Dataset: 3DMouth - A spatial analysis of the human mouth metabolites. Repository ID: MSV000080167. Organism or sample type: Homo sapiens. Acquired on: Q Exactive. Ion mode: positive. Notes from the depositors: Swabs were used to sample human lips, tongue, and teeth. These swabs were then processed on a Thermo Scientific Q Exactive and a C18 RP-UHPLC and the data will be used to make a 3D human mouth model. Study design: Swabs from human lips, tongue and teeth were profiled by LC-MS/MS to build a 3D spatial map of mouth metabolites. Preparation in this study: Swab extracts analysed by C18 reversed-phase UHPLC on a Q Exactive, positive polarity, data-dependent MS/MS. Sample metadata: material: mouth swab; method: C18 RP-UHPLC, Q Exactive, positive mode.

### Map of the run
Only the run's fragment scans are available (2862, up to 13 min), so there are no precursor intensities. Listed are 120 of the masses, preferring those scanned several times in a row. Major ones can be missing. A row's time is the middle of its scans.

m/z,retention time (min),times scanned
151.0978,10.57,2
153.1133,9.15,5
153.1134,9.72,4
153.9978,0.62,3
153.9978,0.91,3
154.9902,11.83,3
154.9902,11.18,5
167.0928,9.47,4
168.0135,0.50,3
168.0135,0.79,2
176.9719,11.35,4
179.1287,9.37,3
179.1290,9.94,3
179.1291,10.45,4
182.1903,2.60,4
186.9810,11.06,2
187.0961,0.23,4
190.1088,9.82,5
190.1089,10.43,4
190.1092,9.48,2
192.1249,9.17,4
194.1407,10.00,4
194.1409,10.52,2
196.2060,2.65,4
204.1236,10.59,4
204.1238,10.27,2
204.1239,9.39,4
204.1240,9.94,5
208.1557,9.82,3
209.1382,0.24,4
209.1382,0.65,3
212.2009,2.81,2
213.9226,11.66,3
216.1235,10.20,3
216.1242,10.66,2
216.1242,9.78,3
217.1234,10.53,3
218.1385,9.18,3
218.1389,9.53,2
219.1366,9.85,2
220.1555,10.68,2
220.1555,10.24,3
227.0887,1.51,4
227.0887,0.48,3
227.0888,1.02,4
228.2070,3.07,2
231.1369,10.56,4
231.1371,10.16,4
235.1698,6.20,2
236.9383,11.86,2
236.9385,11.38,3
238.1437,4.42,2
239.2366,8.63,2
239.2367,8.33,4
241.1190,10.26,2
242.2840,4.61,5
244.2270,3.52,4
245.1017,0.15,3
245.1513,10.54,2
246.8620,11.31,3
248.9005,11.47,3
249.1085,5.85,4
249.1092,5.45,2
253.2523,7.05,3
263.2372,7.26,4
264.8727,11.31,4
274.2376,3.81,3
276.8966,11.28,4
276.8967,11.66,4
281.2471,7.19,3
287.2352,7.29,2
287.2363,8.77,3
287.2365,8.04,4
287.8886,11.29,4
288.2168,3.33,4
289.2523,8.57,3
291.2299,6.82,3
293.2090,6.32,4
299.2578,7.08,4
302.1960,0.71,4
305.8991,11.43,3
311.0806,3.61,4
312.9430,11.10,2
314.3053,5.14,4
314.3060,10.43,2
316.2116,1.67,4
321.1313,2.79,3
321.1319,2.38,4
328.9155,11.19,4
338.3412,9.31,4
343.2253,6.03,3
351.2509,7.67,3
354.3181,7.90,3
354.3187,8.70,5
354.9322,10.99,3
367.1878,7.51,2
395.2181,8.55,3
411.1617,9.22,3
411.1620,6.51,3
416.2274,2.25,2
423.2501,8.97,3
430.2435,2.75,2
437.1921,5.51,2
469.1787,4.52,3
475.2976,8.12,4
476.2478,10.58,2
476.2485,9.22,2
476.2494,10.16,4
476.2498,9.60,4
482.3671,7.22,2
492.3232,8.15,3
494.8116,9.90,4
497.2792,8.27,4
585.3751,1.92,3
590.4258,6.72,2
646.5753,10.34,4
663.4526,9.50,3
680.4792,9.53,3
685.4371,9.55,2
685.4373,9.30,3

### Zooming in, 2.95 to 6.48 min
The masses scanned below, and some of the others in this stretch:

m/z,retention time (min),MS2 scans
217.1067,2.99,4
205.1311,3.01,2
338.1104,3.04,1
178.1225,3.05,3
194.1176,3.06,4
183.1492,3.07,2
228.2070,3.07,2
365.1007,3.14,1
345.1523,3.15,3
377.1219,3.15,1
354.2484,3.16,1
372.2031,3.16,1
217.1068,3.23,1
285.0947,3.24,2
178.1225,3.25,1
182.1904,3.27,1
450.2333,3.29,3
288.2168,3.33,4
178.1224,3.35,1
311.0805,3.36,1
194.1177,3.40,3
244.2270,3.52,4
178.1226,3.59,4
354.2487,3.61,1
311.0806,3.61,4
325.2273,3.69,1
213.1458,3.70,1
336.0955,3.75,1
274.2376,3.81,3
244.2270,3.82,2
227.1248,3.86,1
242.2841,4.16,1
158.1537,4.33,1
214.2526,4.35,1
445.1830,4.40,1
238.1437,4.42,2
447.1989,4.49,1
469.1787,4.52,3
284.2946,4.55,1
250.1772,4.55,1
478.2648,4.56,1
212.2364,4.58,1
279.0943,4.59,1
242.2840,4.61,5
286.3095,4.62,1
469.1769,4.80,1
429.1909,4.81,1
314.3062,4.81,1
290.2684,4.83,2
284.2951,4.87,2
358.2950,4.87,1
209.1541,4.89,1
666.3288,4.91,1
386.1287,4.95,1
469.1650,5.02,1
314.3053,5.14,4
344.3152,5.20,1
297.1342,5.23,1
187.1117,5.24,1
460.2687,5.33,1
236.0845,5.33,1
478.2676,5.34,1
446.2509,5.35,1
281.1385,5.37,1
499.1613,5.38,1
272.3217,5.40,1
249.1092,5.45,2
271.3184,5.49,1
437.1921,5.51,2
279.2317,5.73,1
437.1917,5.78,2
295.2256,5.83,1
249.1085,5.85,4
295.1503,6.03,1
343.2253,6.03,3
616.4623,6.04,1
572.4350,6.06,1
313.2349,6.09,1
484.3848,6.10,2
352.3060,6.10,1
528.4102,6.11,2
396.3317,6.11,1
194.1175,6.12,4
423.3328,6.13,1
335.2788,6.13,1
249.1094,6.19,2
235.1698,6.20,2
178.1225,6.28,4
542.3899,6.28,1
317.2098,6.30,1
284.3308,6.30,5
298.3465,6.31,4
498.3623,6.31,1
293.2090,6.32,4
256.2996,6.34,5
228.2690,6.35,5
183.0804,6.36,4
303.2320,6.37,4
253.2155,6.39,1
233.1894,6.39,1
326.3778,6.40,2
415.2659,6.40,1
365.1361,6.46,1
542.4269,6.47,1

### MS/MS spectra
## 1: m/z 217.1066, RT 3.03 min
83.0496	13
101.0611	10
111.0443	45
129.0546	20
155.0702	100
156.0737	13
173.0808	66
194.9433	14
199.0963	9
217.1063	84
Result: The ion is C10H17O5+. Confidence 0.99.
Assigned peaks:
83.0496 C5H7O+
101.0611 C5H9O2+
111.0443 C6H7O2+
129.0546 C6H9O3+
155.0702 C8H11O3+
173.0808 C8H13O4+
199.0963 C10H15O4+
217.1063 C10H17O5+ (precursor)

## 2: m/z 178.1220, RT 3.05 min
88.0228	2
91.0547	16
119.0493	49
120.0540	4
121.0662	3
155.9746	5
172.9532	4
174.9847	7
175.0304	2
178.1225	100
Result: The ion is C11H16NO+. Confidence 1.00.
Assigned peaks:
91.0547 C7H7+
119.0493 C8H7O+
121.0662 C8H9O+
178.1225 C11H16NO+ (precursor)

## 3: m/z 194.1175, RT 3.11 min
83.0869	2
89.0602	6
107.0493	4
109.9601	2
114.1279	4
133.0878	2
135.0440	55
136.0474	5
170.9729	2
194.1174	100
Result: The ion is C11H16NO2+. Confidence 0.99.
Assigned peaks:
83.0869 C6H11+
107.0493 C7H7O+
135.0440 C8H7O2+
194.1174 C11H16NO2+ (precursor)

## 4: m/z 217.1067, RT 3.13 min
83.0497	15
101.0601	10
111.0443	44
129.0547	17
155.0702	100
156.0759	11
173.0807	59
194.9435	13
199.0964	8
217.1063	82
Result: The ion is C10H17O5+. Confidence 0.99.
Assigned peaks:
83.0497 C5H7O+
101.0601 C5H9O2+
111.0443 C6H7O2+
129.0547 C6H9O3+
155.0702 C8H11O3+
173.0807 C8H13O4+
199.0964 C10H15O4+
217.1063 C10H17O5+ (precursor)

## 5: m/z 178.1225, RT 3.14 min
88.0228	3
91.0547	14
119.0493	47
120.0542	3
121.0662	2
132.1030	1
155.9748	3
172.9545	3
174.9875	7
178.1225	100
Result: The ion is C11H16NO+. Confidence 1.00.
Assigned peaks:
91.0547 C7H7+
119.0493 C8H7O+
121.0662 C8H9O+
178.1225 C11H16NO+ (precursor)

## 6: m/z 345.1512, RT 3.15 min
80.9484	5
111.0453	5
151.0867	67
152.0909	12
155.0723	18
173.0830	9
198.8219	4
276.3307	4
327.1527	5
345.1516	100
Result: The ion is C14H26NaO8+. Another ion of the same compound would help confirm this.

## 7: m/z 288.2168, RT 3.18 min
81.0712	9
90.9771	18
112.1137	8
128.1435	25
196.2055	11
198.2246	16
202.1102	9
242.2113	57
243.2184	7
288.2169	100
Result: The ion is C15H30NO4+. Confidence 1.00. Class: Carboxylic acids and derivatives.
Assigned peaks:
81.0712 C6H9+
112.1137 C7H14N+
128.1435 C8H18N+
196.2055 C13H26N+
242.2113 C14H28NO2+
288.2169 C15H30NO4+ (precursor)

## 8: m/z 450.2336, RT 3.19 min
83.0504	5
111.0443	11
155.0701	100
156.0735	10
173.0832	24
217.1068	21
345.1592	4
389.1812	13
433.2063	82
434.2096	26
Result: The ion is C20H36NO10+. Confidence 0.99. Class: Carboxylic acids and derivatives.
Assigned peaks:
83.0504 C5H7O+
111.0443 C6H7O2+
155.0701 C8H11O3+
173.0832 C11H11NO+•
217.1068 C10H17O5+
389.1812 C18H29O9+
433.2063 C20H33O10+

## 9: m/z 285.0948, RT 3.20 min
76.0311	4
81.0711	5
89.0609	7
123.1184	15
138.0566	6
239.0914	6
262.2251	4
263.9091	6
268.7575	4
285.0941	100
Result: The ion is C11H18NaO7+. Another ion of the same compound would help confirm this. Confidence 0.90.
Assigned peaks:
76.0311 C6H4+•
81.0711 C6H9+
89.0609 C4H9O2+
123.1184 C9H15+
239.0914 C10H16NaO5+
285.0941 C11H18NaO7+ (precursor)

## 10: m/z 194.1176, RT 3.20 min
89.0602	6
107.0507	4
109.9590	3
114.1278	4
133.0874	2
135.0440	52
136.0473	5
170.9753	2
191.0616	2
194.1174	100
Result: The ion is C11H16NO2+. Confidence 0.99.
Assigned peaks:
107.0507 C7H7O+
135.0440 C8H7O2+
194.1174 C11H16NO2+ (precursor)

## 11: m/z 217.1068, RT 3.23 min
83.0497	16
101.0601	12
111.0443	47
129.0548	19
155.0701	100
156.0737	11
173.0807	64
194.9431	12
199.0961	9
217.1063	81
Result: The ion is C10H17O5+. Confidence 0.99.
Assigned peaks:
83.0497 C5H7O+
101.0601 C5H9O2+
111.0443 C6H7O2+
129.0548 C6H9O3+
155.0701 C8H11O3+
173.0807 C8H13O4+
199.0961 C10H15O4+
217.1063 C10H17O5+ (precursor)

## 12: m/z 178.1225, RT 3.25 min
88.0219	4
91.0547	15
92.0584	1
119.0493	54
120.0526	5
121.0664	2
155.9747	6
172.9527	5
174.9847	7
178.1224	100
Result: The ion is C11H16NO+. Confidence 1.00.
Assigned peaks:
91.0547 C7H7+
119.0493 C8H7O+
121.0664 C8H9O+
178.1224 C11H16NO+ (precursor)

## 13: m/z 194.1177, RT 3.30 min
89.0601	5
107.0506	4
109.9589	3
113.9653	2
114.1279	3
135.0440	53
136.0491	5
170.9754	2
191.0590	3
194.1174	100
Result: The ion is C11H16NO2+. Confidence 0.99.
Assigned peaks:
107.0506 C7H7O+
135.0440 C8H7O2+
194.1174 C11H16NO2+ (precursor)

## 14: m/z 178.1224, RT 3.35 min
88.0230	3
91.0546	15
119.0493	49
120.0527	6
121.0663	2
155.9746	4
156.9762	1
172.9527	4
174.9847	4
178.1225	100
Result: The ion is C11H16NO+. Confidence 1.00.
Assigned peaks:
91.0546 C7H7+
119.0493 C8H7O+
121.0663 C8H9O+
178.1225 C11H16NO+ (precursor)

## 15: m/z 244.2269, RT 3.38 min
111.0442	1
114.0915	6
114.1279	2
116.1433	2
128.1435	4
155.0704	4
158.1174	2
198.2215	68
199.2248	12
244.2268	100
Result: Likely formula C14H29NO2 ([M+H]+, ion C14H30NO2+). Confidence 0.99. Class: Carboxylic acids and derivatives.
Assigned peaks:
114.0915 C6H12NO+
128.1435 C8H18N+
198.2215 C13H28N+
244.2268 C14H30NO2+ (precursor)

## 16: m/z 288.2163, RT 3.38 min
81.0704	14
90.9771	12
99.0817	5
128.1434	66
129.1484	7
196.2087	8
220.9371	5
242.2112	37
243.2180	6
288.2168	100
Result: The ion is C15H30NO4+. Confidence 1.00. Class: Carboxylic acids and derivatives.
Assigned peaks:
81.0704 C6H9+
99.0817 C6H11O+
128.1434 C8H18N+
242.2112 C14H28NO2+
288.2168 C15H30NO4+ (precursor)

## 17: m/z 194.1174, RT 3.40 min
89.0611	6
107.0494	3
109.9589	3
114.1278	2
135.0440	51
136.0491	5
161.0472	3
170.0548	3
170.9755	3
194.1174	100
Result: The ion is C11H16NO2+. Confidence 0.99.
Assigned peaks:
107.0494 C7H7O+
135.0440 C8H7O2+
194.1174 C11H16NO2+ (precursor)

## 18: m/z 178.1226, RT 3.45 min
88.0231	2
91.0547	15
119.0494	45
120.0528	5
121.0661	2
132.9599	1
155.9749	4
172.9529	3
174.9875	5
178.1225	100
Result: The ion is C11H16NO+. Confidence 1.00.
Assigned peaks:
91.0547 C7H7+
119.0494 C8H7O+
121.0661 C8H9O+
178.1225 C11H16NO+ (precursor)

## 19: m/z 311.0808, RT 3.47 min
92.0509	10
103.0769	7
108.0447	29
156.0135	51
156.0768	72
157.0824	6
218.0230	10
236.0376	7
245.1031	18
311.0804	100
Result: Sulfadimethoxine, C12H14N4O4S, [M+H]+, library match (level 2). SMILES COc1cc(NS(=O)(=O)c2ccc(N)cc2)nc(OC)n1 Ambiguous: Sulfadoxine (COc1ncnc(NS(=O)(=O)c2ccc(N)cc2)c1OC) fits too. (Benzene and substituted derivatives).
Assigned peaks:
92.0509 C6H6N+
108.0447 C6H6NO+
156.0768 C6H10N3O2+
218.0230 C6H8N3O4S+
236.0376 C11H10NO3S+
245.1031 C12H13N4O2+
311.0804 C12H15N4O4S+ (precursor)

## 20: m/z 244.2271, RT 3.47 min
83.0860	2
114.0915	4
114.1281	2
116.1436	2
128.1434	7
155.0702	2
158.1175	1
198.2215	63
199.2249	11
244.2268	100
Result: Likely formula C14H29NO2 ([M+H]+, ion C14H30NO2+). Confidence 0.99. Class: Carboxylic acids and derivatives.
Assigned peaks:
114.0915 C6H12NO+
128.1434 C8H18N+
198.2215 C13H28N+
244.2268 C14H30NO2+ (precursor)

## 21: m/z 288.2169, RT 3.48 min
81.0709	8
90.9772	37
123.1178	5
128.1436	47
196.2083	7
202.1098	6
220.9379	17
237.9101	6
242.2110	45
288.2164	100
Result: The ion is C15H30NO4+. Confidence 1.00. Class: Carboxylic acids and derivatives.
Assigned peaks:
81.0709 C6H9+
123.1178 C9H15+
128.1436 C8H18N+
196.2083 C13H26N+
202.1098 C9H16NO4+
242.2110 C14H28NO2+
288.2164 C15H30NO4+ (precursor)

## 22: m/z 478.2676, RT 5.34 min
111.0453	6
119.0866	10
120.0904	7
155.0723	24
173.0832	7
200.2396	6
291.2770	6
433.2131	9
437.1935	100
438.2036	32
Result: Low-mass fragments fit 119.0866 C9H11+, 111.0453 C6H7O2+.

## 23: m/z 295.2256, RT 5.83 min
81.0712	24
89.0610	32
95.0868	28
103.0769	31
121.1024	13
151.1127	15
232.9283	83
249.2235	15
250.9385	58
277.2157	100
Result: The ion is C18H31O3+. Confidence 0.97.
Assigned peaks:
81.0712 C6H9+
95.0868 C7H11+
103.0769 C5H11O2+
121.1024 C9H13+
151.1127 C10H15O+
249.2235 C17H29O+
277.2157 C18H29O2+

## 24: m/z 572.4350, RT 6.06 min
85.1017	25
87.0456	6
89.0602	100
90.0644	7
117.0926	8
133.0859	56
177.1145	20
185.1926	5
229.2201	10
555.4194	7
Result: The ion is C28H62NO10+. Confidence 1.00. Class: Organooxygen compounds.
Assigned peaks:
85.1017 C6H13+
87.0456 C4H7O2+
89.0602 C4H9O2+
117.0926 C6H13O2+
133.0859 C6H13O3+
177.1145 C11H15NO+•

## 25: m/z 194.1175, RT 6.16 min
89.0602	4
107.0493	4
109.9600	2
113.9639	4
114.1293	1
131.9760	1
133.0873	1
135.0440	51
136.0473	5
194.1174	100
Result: The ion is C11H16NO2+. Confidence 0.99.
Assigned peaks:
107.0493 C7H7O+
135.0440 C8H7O2+
194.1174 C11H16NO2+ (precursor)

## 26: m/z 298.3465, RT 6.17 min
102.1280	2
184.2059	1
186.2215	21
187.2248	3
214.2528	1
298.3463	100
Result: The ion is C20H44N+. Confidence 0.97. Class: Organonitrogen compounds.
Assigned peaks:
102.1280 C6H16N+
186.2215 C12H28N+
298.3463 C20H44N+ (precursor)

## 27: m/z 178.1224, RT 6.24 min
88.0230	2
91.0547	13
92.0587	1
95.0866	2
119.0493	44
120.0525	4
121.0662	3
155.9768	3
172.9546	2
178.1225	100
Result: The ion is C11H16NO+. Confidence 1.00.
Assigned peaks:
91.0547 C7H7+
119.0493 C8H7O+
121.0662 C8H9O+
178.1225 C11H16NO+ (precursor)

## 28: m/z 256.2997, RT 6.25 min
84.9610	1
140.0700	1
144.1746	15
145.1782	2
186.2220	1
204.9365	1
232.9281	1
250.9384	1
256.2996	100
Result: The ion is C17H38N+. Confidence 1.00. Class: Organonitrogen compounds.
Assigned peaks:
144.1746 C9H22N+
186.2220 C12H28N+
256.2996 C17H38N+ (precursor)

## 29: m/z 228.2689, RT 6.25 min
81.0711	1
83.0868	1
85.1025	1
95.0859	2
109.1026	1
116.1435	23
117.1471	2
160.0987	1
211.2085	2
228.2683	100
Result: The ion is C15H34N+. Confidence 0.98. Class: Organonitrogen compounds.
Assigned peaks:
83.0868 C6H11+
116.1435 C7H18N+
228.2683 C15H34N+ (precursor)

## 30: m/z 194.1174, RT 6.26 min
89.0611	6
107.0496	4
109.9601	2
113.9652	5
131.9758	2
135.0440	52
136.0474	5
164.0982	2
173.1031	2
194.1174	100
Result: The ion is C11H16NO2+. Confidence 0.99.
Assigned peaks:
107.0496 C7H7O+
135.0440 C8H7O2+
194.1174 C11H16NO2+ (precursor)

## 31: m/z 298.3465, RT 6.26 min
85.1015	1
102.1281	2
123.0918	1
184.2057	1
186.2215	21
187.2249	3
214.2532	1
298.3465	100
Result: The ion is C20H44N+. Confidence 0.97. Class: Organonitrogen compounds.
Assigned peaks:
102.1281 C6H16N+
186.2215 C12H28N+
298.3465 C20H44N+ (precursor)

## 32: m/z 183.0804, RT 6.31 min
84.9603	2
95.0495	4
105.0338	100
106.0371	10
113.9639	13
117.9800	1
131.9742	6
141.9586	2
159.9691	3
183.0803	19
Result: Best structure, with high confidence: Benzophenone, O=C(c1ccccc1)c1ccccc1 (C13H10O, [M+H]+). Confidence 0.95. Class: Benzene and substituted derivatives.
Assigned peaks:
95.0495 C6H7O+
105.0338 C7H5O+ benzoyl
183.0803 C13H11O+ (precursor)
Possible structures for C13H10O [M+H]+ (probability):
Benzophenone, O=C(c1ccccc1)c1ccccc1: 0.95
something else: 0.05

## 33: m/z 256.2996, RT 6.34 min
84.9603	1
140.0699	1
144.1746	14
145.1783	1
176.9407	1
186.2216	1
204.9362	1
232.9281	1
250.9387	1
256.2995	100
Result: The ion is C17H38N+. Confidence 1.00. Class: Organonitrogen compounds.
Assigned peaks:
144.1746 C9H22N+
186.2216 C12H28N+
256.2995 C17H38N+ (precursor)

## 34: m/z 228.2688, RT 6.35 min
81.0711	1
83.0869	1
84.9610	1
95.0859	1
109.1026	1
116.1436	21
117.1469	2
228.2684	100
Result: The ion is C15H34N+. Confidence 0.98. Class: Organonitrogen compounds.
Assigned peaks:
83.0869 C6H11+
116.1436 C7H18N+
228.2684 C15H34N+ (precursor)

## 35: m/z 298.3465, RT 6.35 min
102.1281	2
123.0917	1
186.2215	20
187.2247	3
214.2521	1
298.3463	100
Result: The ion is C20H44N+. Confidence 0.97. Class: Organonitrogen compounds.
Assigned peaks:
102.1281 C6H16N+
186.2215 C12H28N+
298.3463 C20H44N+ (precursor)

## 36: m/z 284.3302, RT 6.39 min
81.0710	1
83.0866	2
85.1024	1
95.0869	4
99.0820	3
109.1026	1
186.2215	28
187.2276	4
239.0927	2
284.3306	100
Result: The ion is C19H42N+. Confidence 0.99. Class: Organonitrogen compounds.
Assigned peaks:
83.0866 C6H11+
85.1024 C6H13+
186.2215 C12H28N+
284.3306 C19H42N+ (precursor)

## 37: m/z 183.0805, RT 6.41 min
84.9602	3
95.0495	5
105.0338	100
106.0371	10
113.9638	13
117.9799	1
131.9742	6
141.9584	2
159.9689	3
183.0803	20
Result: Best structure, with high confidence: Benzophenone, O=C(c1ccccc1)c1ccccc1 (C13H10O, [M+H]+). Confidence 0.95. Class: Benzene and substituted derivatives.
Assigned peaks:
95.0495 C6H7O+
105.0338 C7H5O+ benzoyl
183.0803 C13H11O+ (precursor)
Possible structures for C13H10O [M+H]+ (probability):
Benzophenone, O=C(c1ccccc1)c1ccccc1: 0.95
something else: 0.05

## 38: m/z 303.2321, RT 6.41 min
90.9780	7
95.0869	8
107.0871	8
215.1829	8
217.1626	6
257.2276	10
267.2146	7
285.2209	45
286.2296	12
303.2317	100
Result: The ion is C20H31O2+. Confidence 1.00.
Assigned peaks:
95.0869 C7H11+
107.0871 C8H11+
257.2276 C19H29+
285.2209 C20H29O+
286.2296 C20H30O+•
303.2317 C20H31O2+ (precursor)
Possible structures for C20H30O2 [M+H]+ (probability):
Mibolerone, CC1CC2=CC(=O)CCC2C2CCC3(C)C(CCC3(C)O)C12: 0.14
CC12CC34CCC5C(C)(C)C(=O)CCC5(C)C3C(CC1C4)O2: 0.03
something else: 0.83

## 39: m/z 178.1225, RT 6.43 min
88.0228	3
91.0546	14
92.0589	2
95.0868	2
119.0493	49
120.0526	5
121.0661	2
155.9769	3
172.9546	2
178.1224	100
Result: The ion is C11H16NO+. Confidence 1.00.
Assigned peaks:
91.0546 C7H7+
95.0868 C7H11+
119.0493 C8H7O+
121.0661 C8H9O+
178.1224 C11H16NO+ (precursor)

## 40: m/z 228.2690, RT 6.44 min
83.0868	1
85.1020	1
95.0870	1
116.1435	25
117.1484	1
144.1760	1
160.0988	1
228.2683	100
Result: The ion is C15H34N+. Confidence 0.98. Class: Organonitrogen compounds.
Assigned peaks:
83.0868 C6H11+
116.1435 C7H18N+
228.2683 C15H34N+ (precursor)

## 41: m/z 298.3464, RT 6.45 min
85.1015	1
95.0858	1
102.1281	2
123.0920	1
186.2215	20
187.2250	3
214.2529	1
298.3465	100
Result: The ion is C20H44N+. Confidence 0.97. Class: Organonitrogen compounds.
Assigned peaks:
102.1281 C6H16N+
186.2215 C12H28N+
298.3465 C20H44N+ (precursor)

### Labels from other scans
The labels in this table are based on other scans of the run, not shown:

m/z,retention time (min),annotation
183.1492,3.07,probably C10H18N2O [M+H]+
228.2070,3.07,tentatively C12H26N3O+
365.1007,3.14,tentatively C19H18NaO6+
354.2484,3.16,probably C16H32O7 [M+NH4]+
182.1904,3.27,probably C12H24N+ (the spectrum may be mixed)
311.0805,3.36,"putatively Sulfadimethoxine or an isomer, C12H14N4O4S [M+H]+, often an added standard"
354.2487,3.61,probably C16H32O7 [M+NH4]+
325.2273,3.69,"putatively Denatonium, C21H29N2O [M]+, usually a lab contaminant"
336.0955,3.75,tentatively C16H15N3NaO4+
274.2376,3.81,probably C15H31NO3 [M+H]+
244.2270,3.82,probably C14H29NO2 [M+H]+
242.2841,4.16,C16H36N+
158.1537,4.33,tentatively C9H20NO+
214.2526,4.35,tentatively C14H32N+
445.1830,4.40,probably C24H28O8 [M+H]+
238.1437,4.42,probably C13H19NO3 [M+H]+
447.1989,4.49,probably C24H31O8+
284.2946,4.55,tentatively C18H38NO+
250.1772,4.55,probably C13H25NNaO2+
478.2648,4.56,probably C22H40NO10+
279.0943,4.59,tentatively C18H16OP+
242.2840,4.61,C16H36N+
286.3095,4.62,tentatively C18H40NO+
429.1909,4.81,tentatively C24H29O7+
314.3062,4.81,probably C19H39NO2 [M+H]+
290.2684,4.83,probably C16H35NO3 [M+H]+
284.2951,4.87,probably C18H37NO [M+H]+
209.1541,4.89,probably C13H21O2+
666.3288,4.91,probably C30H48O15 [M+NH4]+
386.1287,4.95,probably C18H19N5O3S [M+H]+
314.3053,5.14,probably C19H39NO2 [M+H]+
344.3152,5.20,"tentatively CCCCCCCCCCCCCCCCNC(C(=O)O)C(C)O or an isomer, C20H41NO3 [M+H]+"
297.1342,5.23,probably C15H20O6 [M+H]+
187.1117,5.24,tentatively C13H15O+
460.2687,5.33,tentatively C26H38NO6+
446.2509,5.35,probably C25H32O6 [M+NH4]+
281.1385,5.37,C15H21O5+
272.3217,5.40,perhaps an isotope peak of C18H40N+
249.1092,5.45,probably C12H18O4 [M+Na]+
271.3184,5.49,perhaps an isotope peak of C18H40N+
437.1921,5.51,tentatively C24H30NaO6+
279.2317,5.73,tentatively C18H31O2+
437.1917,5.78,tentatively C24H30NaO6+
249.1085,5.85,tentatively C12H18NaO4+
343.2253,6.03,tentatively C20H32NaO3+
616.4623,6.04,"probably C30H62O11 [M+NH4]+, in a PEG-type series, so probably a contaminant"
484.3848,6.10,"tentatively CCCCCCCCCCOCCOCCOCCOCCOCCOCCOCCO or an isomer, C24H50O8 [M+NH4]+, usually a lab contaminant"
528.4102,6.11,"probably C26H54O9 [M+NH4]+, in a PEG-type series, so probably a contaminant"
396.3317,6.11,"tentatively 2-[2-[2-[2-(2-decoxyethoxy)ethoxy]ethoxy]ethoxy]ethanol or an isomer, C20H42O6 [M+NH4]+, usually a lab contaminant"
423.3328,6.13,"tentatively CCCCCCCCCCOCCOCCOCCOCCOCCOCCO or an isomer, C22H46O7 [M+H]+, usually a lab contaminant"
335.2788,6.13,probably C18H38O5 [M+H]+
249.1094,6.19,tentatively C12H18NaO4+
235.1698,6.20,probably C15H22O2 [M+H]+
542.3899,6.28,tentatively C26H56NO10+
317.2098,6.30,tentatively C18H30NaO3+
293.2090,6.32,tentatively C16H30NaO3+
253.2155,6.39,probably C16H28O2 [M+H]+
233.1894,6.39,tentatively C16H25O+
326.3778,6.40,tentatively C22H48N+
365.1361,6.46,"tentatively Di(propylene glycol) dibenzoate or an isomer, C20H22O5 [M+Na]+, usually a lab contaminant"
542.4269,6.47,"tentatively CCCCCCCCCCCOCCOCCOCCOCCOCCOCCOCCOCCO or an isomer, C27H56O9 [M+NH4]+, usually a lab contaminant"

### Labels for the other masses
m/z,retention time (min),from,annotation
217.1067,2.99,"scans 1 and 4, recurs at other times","C10H17O5+ (perhaps background, or a peak's tail)"
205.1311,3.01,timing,probably [M+Na]+ of the molecule that gives 183.1492 (C10H18N2O)
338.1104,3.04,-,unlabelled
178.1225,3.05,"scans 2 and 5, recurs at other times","C11H16NO+ (perhaps background, or a peak's tail)"
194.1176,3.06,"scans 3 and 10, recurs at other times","C11H16NO2+ (perhaps background, or a peak's tail)"
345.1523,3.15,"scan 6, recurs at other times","probably C14H26NaO8+ (perhaps background, or a peak's tail)"
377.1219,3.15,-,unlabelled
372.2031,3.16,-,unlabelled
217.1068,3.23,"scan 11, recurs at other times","C10H17O5+ (perhaps background, or a peak's tail)"
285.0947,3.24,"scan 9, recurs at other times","probably C11H18NaO7+ (perhaps background, or a peak's tail)"
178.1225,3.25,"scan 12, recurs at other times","C11H16NO+ (perhaps background, or a peak's tail)"
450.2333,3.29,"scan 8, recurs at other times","C20H36NO10+ (perhaps background, or a peak's tail)"
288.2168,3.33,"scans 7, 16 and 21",C15H30NO4+
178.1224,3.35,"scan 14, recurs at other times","C11H16NO+ (perhaps background, or a peak's tail)"
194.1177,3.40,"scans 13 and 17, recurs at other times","C11H16NO2+ (perhaps background, or a peak's tail)"
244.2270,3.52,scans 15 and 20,probably C14H29NO2 [M+H]+
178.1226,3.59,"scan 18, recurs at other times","C11H16NO+ (perhaps background, or a peak's tail)"
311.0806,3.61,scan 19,"putatively Sulfadimethoxine or an isomer, C12H14N4O4S [M+H]+, often an added standard"
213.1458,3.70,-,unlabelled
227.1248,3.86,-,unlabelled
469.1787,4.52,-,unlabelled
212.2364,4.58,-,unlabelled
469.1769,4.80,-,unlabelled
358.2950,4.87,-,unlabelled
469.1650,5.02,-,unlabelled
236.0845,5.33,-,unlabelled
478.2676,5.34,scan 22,unlabelled
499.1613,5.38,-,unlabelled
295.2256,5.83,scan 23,C18H31O3+
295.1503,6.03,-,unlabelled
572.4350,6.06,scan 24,"C28H62NO10+, in a PEG-type series, so probably a contaminant"
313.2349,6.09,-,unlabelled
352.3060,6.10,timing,probably [M+NH4]+ of the molecule that gives 335.2788 (C18H38O5)
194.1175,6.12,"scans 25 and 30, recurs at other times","C11H16NO2+ (perhaps background, or a peak's tail)"
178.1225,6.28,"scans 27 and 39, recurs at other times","C11H16NO+ (perhaps background, or a peak's tail)"
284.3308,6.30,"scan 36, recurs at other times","C19H42N+ (perhaps background, or a peak's tail)"
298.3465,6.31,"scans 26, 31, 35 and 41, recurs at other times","C20H44N+ (perhaps background, or a peak's tail)"
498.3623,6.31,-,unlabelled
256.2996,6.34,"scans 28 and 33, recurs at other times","C17H38N+ (perhaps background, or a peak's tail)"
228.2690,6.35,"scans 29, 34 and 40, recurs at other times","C15H34N+ (perhaps background, or a peak's tail)"
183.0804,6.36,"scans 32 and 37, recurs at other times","Benzophenone, C13H10O [M+H]+, usually a lab contaminant (perhaps background, or a peak's tail)"
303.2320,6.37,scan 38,C20H31O2+
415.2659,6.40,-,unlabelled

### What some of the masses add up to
- At 3.07 min, 2 masses probably come from one molecule, C10H18N2O: 183.1492 [M+H]+ and 205.1311 [M+Na]+.
- At 6.13 min, 2 masses probably come from one molecule, C18H38O5: 335.2788 [M+H]+ and 352.3060 [M+NH4]+.